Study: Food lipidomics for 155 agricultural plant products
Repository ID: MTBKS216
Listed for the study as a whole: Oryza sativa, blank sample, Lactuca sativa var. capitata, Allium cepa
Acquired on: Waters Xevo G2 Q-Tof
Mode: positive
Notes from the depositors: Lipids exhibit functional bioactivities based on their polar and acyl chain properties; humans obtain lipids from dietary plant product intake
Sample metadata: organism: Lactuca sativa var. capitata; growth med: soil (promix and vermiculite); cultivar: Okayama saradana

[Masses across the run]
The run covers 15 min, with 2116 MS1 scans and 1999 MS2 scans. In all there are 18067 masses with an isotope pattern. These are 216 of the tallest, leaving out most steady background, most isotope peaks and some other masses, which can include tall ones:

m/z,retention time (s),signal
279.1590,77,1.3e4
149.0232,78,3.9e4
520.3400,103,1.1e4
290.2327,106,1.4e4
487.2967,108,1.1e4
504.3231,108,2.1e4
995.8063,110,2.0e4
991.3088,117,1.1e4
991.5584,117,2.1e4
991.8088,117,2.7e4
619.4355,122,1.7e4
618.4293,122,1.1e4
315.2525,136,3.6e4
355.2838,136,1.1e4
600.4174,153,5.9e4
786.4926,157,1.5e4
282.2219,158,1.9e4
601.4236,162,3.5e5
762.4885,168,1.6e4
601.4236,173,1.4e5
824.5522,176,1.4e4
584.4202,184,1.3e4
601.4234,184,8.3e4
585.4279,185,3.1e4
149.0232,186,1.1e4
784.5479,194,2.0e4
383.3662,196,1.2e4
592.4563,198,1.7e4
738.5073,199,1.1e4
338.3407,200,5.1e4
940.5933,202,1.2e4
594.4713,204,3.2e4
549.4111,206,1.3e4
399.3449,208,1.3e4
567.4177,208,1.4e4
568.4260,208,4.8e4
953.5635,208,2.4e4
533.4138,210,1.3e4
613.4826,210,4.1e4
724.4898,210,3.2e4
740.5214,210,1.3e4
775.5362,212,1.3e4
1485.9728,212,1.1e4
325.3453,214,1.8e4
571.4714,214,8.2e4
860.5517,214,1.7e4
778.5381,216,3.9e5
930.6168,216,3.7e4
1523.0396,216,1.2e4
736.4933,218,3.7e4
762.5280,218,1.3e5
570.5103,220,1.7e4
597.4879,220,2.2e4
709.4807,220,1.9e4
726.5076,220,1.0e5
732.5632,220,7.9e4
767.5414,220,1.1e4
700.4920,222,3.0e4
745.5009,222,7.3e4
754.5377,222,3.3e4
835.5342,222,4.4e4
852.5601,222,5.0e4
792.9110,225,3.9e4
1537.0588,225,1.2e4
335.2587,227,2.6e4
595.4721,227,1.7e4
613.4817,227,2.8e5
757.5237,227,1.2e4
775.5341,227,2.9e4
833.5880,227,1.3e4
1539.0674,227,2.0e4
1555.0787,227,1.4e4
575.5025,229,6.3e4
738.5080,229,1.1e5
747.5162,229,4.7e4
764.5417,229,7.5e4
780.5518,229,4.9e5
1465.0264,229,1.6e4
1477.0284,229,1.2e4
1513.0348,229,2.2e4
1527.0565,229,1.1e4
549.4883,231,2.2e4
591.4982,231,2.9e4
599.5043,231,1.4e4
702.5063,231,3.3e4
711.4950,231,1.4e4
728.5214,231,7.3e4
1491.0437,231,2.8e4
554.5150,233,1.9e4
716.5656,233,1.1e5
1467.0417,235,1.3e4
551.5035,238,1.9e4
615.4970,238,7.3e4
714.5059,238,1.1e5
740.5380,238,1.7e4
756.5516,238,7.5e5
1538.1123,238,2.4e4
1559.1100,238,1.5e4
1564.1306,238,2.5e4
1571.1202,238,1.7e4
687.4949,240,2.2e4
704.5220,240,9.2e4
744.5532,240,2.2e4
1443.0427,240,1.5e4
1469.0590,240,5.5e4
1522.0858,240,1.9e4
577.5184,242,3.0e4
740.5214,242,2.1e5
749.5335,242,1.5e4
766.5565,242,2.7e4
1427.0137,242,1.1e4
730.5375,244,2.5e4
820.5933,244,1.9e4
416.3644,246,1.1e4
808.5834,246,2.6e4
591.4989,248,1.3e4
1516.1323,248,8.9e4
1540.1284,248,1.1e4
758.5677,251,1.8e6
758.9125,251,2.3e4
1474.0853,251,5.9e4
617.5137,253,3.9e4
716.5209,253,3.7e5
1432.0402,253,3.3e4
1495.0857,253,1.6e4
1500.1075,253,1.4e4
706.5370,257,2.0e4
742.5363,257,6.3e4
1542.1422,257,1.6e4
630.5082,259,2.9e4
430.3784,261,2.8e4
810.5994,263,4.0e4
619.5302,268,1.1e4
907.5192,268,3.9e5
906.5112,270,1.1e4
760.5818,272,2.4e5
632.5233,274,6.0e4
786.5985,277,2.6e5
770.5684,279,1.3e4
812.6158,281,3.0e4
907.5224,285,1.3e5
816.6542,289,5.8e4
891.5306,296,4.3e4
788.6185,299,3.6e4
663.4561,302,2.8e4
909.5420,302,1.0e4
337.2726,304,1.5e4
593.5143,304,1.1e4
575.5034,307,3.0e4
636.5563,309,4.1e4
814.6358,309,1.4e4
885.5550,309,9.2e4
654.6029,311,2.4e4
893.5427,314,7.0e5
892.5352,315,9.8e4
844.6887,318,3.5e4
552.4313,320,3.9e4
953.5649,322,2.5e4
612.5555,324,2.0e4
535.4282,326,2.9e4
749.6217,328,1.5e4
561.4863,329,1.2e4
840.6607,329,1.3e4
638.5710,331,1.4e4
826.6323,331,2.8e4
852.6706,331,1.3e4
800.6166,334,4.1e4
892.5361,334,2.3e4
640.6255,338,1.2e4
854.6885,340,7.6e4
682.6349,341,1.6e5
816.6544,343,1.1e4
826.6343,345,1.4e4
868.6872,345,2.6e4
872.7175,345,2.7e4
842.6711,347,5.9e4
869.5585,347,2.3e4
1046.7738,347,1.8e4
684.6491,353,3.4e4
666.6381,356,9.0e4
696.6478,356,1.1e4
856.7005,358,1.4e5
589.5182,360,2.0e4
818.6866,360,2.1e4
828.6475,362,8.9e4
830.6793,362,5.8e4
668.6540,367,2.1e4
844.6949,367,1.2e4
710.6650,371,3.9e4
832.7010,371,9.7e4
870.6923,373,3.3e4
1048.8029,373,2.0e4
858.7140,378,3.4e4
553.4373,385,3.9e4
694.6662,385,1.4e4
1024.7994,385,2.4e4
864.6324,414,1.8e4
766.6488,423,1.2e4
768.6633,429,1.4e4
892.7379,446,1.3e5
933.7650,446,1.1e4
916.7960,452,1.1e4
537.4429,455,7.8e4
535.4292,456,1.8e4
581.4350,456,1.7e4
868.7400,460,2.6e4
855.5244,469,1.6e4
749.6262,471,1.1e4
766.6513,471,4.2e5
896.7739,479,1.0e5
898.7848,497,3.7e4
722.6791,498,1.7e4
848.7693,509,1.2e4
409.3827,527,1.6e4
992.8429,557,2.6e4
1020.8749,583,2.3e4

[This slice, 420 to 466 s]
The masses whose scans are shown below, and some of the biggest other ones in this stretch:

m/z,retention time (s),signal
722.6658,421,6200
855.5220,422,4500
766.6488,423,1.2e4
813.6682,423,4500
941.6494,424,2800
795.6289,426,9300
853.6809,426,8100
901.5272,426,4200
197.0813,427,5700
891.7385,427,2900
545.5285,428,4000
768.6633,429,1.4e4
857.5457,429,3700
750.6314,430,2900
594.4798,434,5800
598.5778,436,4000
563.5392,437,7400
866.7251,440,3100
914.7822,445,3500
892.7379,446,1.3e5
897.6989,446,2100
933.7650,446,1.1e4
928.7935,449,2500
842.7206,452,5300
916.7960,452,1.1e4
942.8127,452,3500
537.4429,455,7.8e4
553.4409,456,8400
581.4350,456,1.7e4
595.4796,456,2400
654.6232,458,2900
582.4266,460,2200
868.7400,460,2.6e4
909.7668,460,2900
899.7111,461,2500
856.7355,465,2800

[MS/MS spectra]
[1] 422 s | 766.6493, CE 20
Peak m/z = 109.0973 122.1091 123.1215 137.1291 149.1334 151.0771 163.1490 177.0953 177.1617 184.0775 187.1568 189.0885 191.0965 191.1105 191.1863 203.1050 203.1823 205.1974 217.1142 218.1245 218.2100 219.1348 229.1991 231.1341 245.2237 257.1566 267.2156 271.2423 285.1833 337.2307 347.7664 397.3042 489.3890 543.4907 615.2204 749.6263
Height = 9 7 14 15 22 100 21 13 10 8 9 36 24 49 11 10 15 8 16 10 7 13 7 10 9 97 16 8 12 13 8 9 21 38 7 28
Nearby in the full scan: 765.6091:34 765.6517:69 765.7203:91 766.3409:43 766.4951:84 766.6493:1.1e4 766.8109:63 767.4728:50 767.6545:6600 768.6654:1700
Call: Precursor loses NH3 to 749.6263. Best ion formula, uncertain: C53H84NO2+. Some main peaks are unassigned, so the spectrum may be mixed.

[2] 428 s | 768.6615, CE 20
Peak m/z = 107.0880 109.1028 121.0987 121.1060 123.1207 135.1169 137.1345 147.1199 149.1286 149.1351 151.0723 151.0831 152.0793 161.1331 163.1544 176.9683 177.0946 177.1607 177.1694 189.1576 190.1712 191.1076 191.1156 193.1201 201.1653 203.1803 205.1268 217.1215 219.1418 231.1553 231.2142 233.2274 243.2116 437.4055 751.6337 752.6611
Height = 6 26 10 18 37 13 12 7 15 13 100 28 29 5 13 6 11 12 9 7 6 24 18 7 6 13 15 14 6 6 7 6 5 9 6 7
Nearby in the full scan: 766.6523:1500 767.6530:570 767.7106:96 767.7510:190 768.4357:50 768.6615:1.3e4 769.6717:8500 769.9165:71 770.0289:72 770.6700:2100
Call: Best ion formula, uncertain: C53H86NO2+. A better scan would help confirm this. Some main peaks are unassigned, so the spectrum may be mixed.

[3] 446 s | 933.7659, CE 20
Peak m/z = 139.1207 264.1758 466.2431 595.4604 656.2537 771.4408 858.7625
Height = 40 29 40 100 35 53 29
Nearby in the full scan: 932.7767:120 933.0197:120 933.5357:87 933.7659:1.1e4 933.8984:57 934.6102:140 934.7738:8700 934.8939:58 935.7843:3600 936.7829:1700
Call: The ion is C59H101N2O6+. Another ion of the same compound would help confirm this.

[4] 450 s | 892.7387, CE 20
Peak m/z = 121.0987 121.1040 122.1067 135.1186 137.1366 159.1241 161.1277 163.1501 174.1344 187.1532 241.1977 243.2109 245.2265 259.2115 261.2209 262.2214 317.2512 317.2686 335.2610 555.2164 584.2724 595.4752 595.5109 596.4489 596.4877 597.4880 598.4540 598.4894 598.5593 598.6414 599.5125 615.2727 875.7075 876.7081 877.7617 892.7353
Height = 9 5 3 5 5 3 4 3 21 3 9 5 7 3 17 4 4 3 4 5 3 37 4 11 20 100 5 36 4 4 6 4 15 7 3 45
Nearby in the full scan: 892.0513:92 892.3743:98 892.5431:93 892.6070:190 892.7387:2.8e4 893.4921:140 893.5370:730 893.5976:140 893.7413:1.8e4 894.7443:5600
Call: Lipid: TG 54:8 (C57H94O6, [M+NH4]+).

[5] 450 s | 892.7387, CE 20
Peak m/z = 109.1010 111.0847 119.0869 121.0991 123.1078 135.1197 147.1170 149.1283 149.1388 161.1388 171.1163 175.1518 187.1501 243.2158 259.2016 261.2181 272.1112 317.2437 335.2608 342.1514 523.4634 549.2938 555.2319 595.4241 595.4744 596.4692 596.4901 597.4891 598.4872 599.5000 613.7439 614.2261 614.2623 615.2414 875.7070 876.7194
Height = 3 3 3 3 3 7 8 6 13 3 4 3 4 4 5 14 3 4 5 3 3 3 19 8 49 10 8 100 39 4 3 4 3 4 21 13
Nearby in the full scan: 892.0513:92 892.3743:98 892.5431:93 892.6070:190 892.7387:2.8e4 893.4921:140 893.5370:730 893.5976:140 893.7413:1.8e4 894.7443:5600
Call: The ion is C57H98NO6+. Confidence 0.99. Likely class: Glycerolipids.

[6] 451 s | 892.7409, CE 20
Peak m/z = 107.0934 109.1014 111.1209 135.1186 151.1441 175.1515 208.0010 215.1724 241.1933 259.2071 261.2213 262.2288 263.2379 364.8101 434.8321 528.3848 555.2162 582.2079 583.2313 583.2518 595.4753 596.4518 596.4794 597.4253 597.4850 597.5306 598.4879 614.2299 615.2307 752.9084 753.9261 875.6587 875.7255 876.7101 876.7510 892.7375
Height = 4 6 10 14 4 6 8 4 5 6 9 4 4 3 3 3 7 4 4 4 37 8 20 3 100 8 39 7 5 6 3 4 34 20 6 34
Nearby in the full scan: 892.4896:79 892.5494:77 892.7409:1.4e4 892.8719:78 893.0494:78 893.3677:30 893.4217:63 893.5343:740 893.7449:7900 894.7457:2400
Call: The ion is C57H98NO6+. Confidence 0.99. Likely class: Glycerolipids.

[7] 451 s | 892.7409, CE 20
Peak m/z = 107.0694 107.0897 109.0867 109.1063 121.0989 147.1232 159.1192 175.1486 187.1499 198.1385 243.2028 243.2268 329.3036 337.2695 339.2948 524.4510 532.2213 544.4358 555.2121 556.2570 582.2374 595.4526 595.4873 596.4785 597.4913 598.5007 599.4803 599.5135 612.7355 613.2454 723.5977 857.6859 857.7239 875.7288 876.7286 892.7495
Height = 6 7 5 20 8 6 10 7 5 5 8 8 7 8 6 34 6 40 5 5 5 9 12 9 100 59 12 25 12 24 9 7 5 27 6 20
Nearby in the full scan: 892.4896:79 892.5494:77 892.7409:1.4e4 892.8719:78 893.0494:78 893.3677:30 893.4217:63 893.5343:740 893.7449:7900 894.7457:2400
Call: The ion is C57H98NO6+. Confidence 0.95. Likely class: Glycerolipids.

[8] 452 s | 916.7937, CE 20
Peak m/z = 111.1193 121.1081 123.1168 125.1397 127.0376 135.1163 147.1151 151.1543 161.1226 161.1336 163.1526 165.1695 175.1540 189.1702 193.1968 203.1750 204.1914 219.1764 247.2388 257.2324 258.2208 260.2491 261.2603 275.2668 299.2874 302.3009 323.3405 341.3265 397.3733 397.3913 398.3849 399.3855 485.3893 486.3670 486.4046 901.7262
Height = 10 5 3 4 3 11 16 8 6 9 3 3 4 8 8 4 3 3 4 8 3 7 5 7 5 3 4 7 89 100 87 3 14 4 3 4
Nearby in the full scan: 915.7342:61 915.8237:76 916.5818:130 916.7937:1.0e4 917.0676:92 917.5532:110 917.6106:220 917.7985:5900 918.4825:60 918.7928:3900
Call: Best ion formula, uncertain: C57H106NO7+. Confidence 0.75. Likely class: Steroids and steroid derivatives.

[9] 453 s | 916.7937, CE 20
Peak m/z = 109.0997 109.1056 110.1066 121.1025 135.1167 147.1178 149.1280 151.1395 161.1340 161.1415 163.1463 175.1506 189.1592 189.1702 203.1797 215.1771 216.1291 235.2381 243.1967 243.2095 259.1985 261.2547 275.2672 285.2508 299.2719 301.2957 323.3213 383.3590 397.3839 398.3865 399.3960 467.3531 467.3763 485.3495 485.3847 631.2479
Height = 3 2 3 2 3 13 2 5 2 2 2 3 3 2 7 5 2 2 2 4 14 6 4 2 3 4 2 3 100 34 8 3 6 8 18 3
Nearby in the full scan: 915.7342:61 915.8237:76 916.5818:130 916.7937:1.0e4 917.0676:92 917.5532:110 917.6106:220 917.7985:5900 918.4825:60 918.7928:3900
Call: C57H102O7, [M+NH4]+: C(CC(CC)C(C)C)C(C)C1CCC2C3CC=C4CC(OC5OC(COC(=O)CCCCCCCCCCCCCCCCCCCCC)C(O)C(O)C5O)CCC4(C)C3CCC12C or an isomer (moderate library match). The spectrum does not place double bonds or branches.

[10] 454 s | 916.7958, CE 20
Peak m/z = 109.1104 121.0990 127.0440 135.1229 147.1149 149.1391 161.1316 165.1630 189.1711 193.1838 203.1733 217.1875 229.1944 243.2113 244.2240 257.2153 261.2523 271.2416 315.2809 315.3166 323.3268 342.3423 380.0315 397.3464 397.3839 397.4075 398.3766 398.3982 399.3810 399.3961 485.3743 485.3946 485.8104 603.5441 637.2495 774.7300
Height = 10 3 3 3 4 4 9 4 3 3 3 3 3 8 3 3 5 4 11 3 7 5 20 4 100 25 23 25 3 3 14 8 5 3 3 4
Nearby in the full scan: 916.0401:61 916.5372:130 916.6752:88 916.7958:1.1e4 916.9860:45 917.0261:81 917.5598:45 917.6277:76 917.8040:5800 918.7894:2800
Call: The ion is C57H106NO7+. Confidence 0.98. Likely class: Steroids and steroid derivatives.

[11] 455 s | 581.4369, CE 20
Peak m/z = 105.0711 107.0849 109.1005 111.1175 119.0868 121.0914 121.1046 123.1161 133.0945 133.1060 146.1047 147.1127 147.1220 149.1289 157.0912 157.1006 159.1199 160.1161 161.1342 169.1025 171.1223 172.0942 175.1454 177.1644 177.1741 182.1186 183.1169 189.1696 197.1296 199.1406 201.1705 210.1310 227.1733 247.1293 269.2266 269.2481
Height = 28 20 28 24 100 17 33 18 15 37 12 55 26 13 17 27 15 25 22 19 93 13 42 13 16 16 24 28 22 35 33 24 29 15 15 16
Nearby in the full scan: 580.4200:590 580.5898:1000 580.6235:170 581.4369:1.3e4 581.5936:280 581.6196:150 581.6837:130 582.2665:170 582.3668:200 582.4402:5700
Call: Best ion formula, uncertain: C41H57O2+. Some main peaks are unassigned, so the spectrum may be mixed.

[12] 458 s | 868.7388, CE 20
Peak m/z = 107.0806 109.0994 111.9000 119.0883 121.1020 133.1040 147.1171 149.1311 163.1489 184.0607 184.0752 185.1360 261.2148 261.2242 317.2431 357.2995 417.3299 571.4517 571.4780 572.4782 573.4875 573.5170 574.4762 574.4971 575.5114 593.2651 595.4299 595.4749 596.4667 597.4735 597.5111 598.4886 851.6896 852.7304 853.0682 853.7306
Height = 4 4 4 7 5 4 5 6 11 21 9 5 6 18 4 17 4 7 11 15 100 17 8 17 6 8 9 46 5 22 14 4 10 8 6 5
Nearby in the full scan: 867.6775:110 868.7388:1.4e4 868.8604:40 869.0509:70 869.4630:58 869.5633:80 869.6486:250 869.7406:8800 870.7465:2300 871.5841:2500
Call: The ion is C55H98NO6+. Confidence 0.99. Likely class: Glycerolipids.

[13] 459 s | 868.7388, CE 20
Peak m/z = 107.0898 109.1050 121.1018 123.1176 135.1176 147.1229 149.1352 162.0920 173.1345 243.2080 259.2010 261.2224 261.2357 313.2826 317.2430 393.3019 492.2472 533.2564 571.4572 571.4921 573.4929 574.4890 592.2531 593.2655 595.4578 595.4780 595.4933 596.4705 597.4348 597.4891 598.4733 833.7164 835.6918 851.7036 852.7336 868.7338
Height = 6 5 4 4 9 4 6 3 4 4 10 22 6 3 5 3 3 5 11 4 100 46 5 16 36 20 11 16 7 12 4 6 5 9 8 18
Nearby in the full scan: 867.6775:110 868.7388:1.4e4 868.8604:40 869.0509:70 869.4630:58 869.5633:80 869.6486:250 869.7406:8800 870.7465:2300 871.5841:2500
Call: The ion is C55H98NO6+. Confidence 1.00. Likely class: Glycerolipids.

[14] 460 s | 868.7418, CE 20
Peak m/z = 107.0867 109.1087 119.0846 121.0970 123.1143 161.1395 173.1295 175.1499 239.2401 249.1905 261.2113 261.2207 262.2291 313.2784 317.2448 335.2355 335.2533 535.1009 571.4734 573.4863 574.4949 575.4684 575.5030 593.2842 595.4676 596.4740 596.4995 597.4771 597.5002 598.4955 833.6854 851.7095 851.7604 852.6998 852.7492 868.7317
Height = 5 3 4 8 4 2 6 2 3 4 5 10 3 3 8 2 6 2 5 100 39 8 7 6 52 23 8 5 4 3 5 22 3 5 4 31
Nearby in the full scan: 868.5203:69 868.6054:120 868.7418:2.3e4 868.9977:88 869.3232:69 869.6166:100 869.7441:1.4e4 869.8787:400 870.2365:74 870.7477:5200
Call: Level 3: TG 52:6 | C55H94O6 | [M+NH4]+.

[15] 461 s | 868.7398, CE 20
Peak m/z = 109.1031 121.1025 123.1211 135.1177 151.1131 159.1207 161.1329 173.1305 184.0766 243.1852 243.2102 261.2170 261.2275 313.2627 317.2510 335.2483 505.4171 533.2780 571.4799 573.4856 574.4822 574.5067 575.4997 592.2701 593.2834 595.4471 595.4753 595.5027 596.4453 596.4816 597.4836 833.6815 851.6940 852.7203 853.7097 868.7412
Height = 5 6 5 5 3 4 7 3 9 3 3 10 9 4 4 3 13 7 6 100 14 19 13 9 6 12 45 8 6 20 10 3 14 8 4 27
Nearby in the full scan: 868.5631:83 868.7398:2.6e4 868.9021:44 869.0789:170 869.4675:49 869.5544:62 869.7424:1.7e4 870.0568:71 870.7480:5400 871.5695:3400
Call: Level 3: TG 52:6 | C55H94O6 | [M+NH4]+.

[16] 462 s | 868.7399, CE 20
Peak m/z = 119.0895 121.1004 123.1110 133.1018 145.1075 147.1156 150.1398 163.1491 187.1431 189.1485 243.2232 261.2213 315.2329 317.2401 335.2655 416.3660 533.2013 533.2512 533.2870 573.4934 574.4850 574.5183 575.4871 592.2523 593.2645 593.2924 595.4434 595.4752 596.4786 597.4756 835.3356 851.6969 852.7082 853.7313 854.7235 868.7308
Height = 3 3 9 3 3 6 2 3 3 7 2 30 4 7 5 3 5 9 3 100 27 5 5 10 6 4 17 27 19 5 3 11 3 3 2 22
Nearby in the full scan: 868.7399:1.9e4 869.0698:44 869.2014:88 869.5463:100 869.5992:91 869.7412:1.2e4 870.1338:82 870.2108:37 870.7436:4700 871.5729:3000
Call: The ion is C55H98NO6+. Confidence 1.00. Likely class: Glycerolipids.

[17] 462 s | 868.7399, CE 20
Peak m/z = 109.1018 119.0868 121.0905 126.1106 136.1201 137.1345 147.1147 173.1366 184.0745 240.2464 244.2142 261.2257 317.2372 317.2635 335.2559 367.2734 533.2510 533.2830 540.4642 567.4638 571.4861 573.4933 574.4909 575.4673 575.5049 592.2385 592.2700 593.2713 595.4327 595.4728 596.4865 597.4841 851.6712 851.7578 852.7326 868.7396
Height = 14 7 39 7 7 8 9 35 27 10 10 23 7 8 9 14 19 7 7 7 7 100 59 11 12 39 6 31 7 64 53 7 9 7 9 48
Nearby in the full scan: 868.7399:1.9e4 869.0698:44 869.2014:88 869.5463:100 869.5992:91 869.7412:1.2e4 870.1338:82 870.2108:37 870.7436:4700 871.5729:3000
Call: The ion is C55H98NO6+. Confidence 0.98. Likely class: Glycerolipids.

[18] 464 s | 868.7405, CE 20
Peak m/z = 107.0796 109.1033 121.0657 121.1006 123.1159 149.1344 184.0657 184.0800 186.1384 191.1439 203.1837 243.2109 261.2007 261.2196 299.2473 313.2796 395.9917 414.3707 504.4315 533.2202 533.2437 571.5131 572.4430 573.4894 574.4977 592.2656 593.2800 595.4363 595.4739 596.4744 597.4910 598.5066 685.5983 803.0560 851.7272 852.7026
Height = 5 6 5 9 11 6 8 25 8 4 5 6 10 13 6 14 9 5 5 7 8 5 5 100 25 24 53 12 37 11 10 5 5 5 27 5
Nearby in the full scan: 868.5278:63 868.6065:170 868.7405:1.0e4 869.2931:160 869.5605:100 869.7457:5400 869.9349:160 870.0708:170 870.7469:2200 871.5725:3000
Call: triacylglycerol; TG 52:6; C55H94O6; [M+NH4]+.

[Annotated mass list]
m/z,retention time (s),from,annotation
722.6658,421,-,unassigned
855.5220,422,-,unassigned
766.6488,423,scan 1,tentatively C53H84NO2+ (the spectrum may be mixed)
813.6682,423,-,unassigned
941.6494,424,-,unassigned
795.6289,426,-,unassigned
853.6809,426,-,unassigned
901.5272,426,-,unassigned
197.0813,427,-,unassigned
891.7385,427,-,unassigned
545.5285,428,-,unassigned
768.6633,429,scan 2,tentatively C53H86NO2+ (the spectrum may be mixed)
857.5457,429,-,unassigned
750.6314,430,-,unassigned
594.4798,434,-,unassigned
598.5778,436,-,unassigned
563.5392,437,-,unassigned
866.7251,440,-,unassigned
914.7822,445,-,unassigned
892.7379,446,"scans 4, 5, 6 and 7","TG 54:8, C57H94O6 [M+NH4]+"
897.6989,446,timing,probably [M+Na]+ of the molecule that gives 892.7379 (TG 54:8)
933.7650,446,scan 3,probably C59H101N2O6+
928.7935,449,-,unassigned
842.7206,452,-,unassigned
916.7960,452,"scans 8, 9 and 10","tentatively CCCCCCCCCCCCCCCCCCCCCC(=O)OCC1OC(OC2CCC3(C)C(=CCC4C3CCC3(C)C(C(C)CCC(CC)C(C)C)CCC43)C2)C(O)C(O)C1O or an isomer, C57H102O7 [M+NH4]+"
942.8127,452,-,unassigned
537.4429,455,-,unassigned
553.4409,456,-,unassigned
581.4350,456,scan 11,tentatively C41H57O2+ (the spectrum may be mixed)
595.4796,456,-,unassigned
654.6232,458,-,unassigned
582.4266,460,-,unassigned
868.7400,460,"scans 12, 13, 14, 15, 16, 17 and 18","TG 52:6, C55H94O6 [M+NH4]+"
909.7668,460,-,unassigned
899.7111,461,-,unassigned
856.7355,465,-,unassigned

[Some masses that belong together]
- At 446 s, 2 masses probably come from one molecule, TG 54:8 (C57H94O6): 892.7379 [M+NH4]+ and 897.6989 [M+Na]+.